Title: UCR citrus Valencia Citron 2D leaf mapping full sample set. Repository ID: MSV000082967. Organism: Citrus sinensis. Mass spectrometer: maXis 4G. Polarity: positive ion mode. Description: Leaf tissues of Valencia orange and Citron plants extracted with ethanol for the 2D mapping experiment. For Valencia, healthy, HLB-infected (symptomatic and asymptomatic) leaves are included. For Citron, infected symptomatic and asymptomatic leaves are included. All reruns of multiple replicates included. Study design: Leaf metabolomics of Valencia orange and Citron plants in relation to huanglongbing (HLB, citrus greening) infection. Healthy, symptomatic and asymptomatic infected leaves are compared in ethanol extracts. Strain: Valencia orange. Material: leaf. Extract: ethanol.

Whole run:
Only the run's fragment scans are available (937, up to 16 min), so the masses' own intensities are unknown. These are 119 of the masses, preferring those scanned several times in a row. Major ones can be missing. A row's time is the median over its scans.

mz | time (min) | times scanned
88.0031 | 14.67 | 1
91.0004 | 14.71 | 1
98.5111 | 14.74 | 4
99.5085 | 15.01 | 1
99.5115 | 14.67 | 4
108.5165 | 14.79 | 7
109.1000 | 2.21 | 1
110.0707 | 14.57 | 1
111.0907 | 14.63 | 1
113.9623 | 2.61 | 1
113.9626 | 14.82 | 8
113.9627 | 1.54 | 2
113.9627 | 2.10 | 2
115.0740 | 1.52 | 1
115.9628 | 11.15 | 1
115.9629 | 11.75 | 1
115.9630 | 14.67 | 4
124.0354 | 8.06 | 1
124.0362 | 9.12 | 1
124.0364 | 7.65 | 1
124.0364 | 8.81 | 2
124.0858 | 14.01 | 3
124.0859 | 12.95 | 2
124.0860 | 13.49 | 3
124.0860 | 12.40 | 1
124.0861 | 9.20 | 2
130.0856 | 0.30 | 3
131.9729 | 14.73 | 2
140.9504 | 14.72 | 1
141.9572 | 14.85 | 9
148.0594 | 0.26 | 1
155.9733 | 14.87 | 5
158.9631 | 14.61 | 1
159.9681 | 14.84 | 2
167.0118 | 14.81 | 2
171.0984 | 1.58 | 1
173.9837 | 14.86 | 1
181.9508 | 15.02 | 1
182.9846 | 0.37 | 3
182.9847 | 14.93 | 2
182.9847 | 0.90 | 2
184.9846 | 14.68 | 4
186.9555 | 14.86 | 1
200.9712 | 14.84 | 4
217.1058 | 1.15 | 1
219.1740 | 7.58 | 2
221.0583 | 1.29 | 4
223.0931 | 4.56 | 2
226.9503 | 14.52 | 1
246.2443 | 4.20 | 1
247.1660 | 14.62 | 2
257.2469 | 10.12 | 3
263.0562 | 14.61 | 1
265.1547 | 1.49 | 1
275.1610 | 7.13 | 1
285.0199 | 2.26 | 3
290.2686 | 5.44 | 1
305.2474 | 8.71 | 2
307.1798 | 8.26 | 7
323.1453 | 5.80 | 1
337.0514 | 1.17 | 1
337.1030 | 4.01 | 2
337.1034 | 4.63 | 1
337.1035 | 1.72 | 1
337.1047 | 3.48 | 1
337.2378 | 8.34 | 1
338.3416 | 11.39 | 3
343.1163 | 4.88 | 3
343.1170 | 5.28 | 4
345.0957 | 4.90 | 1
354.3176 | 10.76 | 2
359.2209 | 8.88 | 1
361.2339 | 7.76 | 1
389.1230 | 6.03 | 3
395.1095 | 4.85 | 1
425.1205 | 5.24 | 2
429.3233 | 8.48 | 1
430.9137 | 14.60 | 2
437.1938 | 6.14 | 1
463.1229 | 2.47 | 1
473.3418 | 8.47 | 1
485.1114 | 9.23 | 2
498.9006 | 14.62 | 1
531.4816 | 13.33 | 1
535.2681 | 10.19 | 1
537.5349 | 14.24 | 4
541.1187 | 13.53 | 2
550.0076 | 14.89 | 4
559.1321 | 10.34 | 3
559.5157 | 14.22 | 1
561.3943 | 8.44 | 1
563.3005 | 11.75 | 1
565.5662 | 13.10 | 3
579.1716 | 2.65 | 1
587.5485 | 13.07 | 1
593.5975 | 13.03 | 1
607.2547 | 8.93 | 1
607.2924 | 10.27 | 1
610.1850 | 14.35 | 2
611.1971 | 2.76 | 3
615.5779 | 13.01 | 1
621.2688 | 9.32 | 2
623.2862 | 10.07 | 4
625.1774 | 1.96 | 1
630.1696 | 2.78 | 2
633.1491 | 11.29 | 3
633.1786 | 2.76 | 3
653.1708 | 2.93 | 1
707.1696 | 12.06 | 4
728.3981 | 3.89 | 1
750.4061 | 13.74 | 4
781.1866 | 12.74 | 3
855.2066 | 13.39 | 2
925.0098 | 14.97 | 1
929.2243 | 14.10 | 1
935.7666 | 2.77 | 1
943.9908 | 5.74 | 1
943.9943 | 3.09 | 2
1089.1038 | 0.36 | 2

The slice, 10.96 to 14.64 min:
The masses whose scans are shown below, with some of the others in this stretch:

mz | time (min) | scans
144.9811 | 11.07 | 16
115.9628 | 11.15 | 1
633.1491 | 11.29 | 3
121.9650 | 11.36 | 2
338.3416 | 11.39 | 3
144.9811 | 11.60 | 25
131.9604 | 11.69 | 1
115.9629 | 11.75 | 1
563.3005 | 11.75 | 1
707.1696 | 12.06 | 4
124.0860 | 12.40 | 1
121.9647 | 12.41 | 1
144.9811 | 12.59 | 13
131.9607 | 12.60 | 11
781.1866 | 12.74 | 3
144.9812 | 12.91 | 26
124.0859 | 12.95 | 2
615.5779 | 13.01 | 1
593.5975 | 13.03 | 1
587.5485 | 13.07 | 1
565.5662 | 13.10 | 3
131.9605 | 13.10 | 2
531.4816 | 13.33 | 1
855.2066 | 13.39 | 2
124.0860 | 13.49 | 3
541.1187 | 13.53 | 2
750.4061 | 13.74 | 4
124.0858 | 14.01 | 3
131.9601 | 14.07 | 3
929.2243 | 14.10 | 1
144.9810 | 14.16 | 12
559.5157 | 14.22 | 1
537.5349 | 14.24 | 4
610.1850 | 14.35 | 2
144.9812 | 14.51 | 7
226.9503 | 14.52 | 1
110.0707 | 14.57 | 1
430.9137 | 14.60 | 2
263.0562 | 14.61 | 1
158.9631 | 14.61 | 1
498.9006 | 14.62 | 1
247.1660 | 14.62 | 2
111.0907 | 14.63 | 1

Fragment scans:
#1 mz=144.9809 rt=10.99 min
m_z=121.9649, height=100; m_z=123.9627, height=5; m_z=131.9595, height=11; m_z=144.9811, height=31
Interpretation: Reads as inorganic or metal-containing ion.

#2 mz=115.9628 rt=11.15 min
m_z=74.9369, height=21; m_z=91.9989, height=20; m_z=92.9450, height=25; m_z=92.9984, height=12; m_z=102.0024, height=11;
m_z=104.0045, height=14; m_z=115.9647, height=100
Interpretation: Reads as inorganic or metal-containing ion. A better scan would help confirm this.

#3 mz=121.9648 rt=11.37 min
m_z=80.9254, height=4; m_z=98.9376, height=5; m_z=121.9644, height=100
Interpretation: Reads as inorganic or metal-containing ion.

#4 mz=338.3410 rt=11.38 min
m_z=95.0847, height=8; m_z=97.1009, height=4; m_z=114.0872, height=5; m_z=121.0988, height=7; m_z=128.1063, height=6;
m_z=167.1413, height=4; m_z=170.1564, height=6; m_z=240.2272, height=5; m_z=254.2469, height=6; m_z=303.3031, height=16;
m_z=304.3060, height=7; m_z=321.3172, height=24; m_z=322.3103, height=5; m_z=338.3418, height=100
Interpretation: Composition C22H44NO+; not identified further.

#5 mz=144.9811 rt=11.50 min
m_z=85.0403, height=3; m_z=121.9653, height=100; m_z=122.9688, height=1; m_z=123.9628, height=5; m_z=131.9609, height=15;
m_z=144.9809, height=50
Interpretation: Reads as inorganic or metal-containing ion.

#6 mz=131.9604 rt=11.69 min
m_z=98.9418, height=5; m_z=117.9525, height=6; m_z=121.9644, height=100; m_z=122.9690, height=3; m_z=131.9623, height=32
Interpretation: Reads as inorganic or metal-containing ion. A better scan would help confirm this.

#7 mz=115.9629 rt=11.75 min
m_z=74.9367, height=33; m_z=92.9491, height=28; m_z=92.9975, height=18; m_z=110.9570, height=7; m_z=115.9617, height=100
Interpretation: Reads as inorganic or metal-containing ion. A better scan would help confirm this.

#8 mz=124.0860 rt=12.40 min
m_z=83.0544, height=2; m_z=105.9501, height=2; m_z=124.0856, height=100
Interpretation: Best ion formula, uncertain: C6H10N3+. A better scan would help confirm this.

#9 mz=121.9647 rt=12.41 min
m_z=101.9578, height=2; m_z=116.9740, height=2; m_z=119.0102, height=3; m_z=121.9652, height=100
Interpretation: Reads as inorganic or metal-containing ion. A better scan would help confirm this.

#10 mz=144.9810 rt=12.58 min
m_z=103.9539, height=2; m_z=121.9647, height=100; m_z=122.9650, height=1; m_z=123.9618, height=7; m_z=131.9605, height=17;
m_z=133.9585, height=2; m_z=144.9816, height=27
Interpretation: Reads as inorganic or metal-containing ion.

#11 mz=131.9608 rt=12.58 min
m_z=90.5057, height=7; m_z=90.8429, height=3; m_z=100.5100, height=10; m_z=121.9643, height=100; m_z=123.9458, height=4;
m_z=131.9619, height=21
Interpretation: Reads as inorganic or metal-containing ion. A better scan would help confirm this.

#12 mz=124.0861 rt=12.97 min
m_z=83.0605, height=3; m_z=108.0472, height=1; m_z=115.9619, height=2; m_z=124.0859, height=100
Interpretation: Best ion formula, uncertain: C6H10N3+. A better scan would help confirm this.
Peak assignments:
  83.0605: C4H7N2+ (C2H3N lost)
  124.0859: C6H10N3+ (precursor)

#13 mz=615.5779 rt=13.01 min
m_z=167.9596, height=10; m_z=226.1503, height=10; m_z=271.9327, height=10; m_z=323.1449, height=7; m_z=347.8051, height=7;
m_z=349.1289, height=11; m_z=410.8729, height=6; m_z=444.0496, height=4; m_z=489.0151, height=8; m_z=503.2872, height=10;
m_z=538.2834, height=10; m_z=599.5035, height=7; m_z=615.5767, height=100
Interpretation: Composition C38H76N2NaO2+; not identified further. This ion alone may not settle the call.

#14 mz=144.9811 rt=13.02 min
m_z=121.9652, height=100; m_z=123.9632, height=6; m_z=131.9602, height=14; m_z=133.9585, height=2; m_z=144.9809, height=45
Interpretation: Reads as inorganic or metal-containing ion.

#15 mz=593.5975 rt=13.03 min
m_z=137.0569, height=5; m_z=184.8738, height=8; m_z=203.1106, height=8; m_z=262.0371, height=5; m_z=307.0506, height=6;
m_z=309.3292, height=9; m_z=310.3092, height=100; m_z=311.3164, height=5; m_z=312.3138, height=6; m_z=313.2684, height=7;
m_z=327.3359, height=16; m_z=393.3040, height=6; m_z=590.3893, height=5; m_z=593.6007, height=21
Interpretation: C38H77N2O2+; most likely C38H76N2O2 as [M+H]+. No structure assigned. A better scan would help confirm this.
Possible structures for C38H76N2O2 [M+H]+ (probability):
  40% CCCCCCCCCCCCCCCCCC(=O)NCCNC(=O)CCCCCCCCCCCCCCCCC
  5% CC(C)CCCCCCCCCCCCCCC(=O)NCCNC(=O)CCCCCCCCCCCCCCC(C)C
  55% something else
Peak assignments:
  310.3092: C20H40NO+
  327.3359: C20H43N2O+
  593.6007: C38H77N2O2+ (precursor)

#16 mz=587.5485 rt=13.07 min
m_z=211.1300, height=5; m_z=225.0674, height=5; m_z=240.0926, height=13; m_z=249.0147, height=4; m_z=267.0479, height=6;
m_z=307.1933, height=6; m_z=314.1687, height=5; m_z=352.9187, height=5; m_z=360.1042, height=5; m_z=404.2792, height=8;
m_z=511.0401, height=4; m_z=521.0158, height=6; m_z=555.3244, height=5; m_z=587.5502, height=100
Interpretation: Composition C36H72N2NaO2+; not identified further. This ion alone may not settle the call.

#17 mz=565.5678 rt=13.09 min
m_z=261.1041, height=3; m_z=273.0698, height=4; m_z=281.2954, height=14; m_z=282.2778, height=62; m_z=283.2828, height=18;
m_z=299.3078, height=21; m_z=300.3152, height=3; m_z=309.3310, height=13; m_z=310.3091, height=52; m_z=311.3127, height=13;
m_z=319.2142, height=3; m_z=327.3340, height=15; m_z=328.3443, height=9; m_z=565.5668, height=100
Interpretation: Likely N-[2-(hexadecanoylamino)ethyl]octadecanamide, CCCCCCCCCCCCCCCCCC(=O)NCCNC(=O)CCCCCCCCCCCCCCC or a close isomer (C36H72N2O2, [M+H]+). A better scan would help confirm this.
Peak assignments:
  281.2954: C18H37N2+
  282.2778: C18H36NO+
  310.3091: C20H40NO+
  327.3340: C20H43N2O+
  565.5668: C36H73N2O2+ (precursor)

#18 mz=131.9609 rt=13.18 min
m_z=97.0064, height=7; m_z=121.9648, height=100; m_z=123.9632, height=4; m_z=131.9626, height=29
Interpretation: Reads as inorganic or metal-containing ion. A better scan would help confirm this.

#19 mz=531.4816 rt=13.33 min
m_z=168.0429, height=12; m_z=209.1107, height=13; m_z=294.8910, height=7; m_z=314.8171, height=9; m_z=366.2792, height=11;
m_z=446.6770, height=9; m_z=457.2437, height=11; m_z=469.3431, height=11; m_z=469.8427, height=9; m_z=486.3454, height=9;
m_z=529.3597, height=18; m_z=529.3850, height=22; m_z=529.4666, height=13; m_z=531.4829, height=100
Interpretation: Composition C32H64N2NaO2+; not identified further. This ion alone may not settle the call.

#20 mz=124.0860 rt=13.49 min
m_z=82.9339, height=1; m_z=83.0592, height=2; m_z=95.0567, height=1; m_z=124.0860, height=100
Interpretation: Best ion formula, uncertain: C6H10N3+.

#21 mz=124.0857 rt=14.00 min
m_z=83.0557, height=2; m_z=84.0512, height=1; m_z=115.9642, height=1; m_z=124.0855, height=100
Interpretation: Best ion formula, uncertain: C6H10N3+. A better scan would help confirm this.

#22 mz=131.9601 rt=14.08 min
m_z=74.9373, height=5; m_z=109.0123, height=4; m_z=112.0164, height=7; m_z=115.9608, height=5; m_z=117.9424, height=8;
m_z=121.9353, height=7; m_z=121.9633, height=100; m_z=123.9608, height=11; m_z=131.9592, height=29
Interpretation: Reads as inorganic or metal-containing ion. A better scan would help confirm this.

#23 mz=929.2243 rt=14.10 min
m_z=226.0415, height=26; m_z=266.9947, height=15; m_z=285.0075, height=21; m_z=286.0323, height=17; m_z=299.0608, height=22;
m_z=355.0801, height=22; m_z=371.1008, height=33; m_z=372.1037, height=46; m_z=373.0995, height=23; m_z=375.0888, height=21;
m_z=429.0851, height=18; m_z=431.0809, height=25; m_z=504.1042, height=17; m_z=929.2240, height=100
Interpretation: Reads as siloxane background ion. A better scan would help confirm this.

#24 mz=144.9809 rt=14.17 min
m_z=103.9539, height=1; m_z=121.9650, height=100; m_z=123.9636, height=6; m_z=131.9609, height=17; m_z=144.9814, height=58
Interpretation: Reads as inorganic or metal-containing ion.

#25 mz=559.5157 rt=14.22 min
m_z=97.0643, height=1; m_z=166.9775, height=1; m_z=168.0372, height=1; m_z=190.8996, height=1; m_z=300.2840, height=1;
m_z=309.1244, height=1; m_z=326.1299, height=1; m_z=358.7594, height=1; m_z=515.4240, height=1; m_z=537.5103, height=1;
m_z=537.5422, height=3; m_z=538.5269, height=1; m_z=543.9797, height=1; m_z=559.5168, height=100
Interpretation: Composition C34H68N2NaO2+; not identified further. This ion alone may not settle the call.

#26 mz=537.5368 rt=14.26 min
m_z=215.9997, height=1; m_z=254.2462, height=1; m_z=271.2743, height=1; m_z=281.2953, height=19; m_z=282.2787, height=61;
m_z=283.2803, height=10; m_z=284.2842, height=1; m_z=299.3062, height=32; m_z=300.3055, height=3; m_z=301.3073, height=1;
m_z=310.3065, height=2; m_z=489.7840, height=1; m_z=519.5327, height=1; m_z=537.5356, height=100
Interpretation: Tentatively N-[2-(hexadecanoylamino)ethyl]hexadecanamide, CCCCCCCCCCCCCCCC(=O)NCCNC(=O)CCCCCCCCCCCCCCC or a related isomer (C34H68N2O2, [M+H]+). Likely class: Fatty Acyls.
Peak assignments:
  281.2953: C18H37N2+
  282.2787: C18H36NO+
  299.3062: C18H39N2O+
  537.5356: C34H69N2O2+ (precursor)

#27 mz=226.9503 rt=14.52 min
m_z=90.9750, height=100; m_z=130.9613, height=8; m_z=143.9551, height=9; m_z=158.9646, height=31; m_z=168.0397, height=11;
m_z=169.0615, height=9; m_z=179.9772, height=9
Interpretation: Reads as salt cluster ion. A better scan would help confirm this.

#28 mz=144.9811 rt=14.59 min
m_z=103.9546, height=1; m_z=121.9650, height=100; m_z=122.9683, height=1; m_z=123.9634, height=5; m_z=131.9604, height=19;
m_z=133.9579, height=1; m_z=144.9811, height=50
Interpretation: Reads as inorganic or metal-containing ion.

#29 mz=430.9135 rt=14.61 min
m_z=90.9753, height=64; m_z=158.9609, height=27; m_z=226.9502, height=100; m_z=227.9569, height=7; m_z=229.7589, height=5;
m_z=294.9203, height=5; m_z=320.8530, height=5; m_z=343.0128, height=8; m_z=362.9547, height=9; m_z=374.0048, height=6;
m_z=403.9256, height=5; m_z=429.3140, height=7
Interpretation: Reads as salt cluster ion.

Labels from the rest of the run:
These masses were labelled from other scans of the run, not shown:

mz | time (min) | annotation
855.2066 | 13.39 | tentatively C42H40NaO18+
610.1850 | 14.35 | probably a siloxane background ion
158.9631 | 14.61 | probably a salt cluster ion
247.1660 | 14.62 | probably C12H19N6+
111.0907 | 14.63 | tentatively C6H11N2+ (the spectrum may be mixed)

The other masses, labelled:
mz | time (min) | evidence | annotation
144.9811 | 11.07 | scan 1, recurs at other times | probably an inorganic or metal-containing ion (perhaps background, or a peak's tail)
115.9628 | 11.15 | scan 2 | probably an inorganic or metal-containing ion
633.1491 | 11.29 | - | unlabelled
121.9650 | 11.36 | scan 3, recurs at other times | probably an inorganic or metal-containing ion (perhaps background, or a peak's tail)
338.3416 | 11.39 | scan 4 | probably C22H44NO+
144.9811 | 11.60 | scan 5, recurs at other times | probably an inorganic or metal-containing ion (perhaps background, or a peak's tail)
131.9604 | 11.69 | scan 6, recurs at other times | probably an inorganic or metal-containing ion (perhaps background, or a peak's tail)
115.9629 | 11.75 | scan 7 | probably an inorganic or metal-containing ion
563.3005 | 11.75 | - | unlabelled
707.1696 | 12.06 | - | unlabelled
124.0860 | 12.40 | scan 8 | tentatively C6H10N3+
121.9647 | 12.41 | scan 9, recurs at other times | probably an inorganic or metal-containing ion (perhaps background, or a peak's tail)
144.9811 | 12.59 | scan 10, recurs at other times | probably an inorganic or metal-containing ion (perhaps background, or a peak's tail)
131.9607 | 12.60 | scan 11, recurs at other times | probably an inorganic or metal-containing ion (perhaps background, or a peak's tail)
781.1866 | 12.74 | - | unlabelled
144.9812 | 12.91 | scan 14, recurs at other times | probably an inorganic or metal-containing ion (perhaps background, or a peak's tail)
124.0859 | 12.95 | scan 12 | tentatively C6H10N3+
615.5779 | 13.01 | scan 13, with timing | probably [M+Na]+ of the molecule that gives 593.5975 (C38H76N2O2)
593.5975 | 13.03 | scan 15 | probably C38H76N2O2 [M+H]+
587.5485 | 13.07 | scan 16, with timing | probably [M+Na]+ of the molecule that gives 565.5662 (likely N-[2-(hexadecanoylamino)ethyl]octadecanamide or an isomer), usually a lab contaminant
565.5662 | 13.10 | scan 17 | likely N-[2-(hexadecanoylamino)ethyl]octadecanamide or an isomer, C36H72N2O2 [M+H]+, usually a lab contaminant
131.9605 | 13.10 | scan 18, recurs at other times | probably an inorganic or metal-containing ion (perhaps background, or a peak's tail)
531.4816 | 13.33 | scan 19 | probably C32H64N2NaO2+
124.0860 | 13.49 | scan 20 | tentatively C6H10N3+
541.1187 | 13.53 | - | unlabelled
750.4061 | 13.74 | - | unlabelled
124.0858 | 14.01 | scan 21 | tentatively C6H10N3+
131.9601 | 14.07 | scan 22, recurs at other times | probably an inorganic or metal-containing ion (perhaps background, or a peak's tail)
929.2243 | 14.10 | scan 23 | probably a siloxane background ion
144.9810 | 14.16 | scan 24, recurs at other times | probably an inorganic or metal-containing ion (perhaps background, or a peak's tail)
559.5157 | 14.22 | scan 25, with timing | probably [M+Na]+ of the molecule that gives 537.5349 (tentatively N-[2-(hexadecanoylamino)ethyl]hexadecanamide or an isomer), usually a lab contaminant
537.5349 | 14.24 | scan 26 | tentatively N-[2-(hexadecanoylamino)ethyl]hexadecanamide or an isomer, C34H68N2O2 [M+H]+, usually a lab contaminant
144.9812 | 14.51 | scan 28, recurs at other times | probably an inorganic or metal-containing ion (perhaps background, or a peak's tail)
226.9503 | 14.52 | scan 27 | probably a salt cluster ion
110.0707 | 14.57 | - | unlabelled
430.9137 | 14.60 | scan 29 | probably a salt cluster ion
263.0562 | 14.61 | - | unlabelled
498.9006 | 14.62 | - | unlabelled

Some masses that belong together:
- At 13.03 min, 2 masses probably come from one molecule, C38H76N2O2: 593.5975 [M+H]+ and 615.5779 [M+Na]+.
- At 13.10 min, 2 masses probably come from one molecule, likely N-[2-(hexadecanoylamino)ethyl]octadecanamide or an isomer (C36H72N2O2), usually a lab contaminant: 565.5662 [M+H]+ and 587.5485 [M+Na]+.
- At 14.24 min, 2 masses probably come from one molecule, tentatively N-[2-(hexadecanoylamino)ethyl]hexadecanamide or an isomer (C34H68N2O2), usually a lab contaminant: 537.5349 [M+H]+ and 559.5157 [M+Na]+.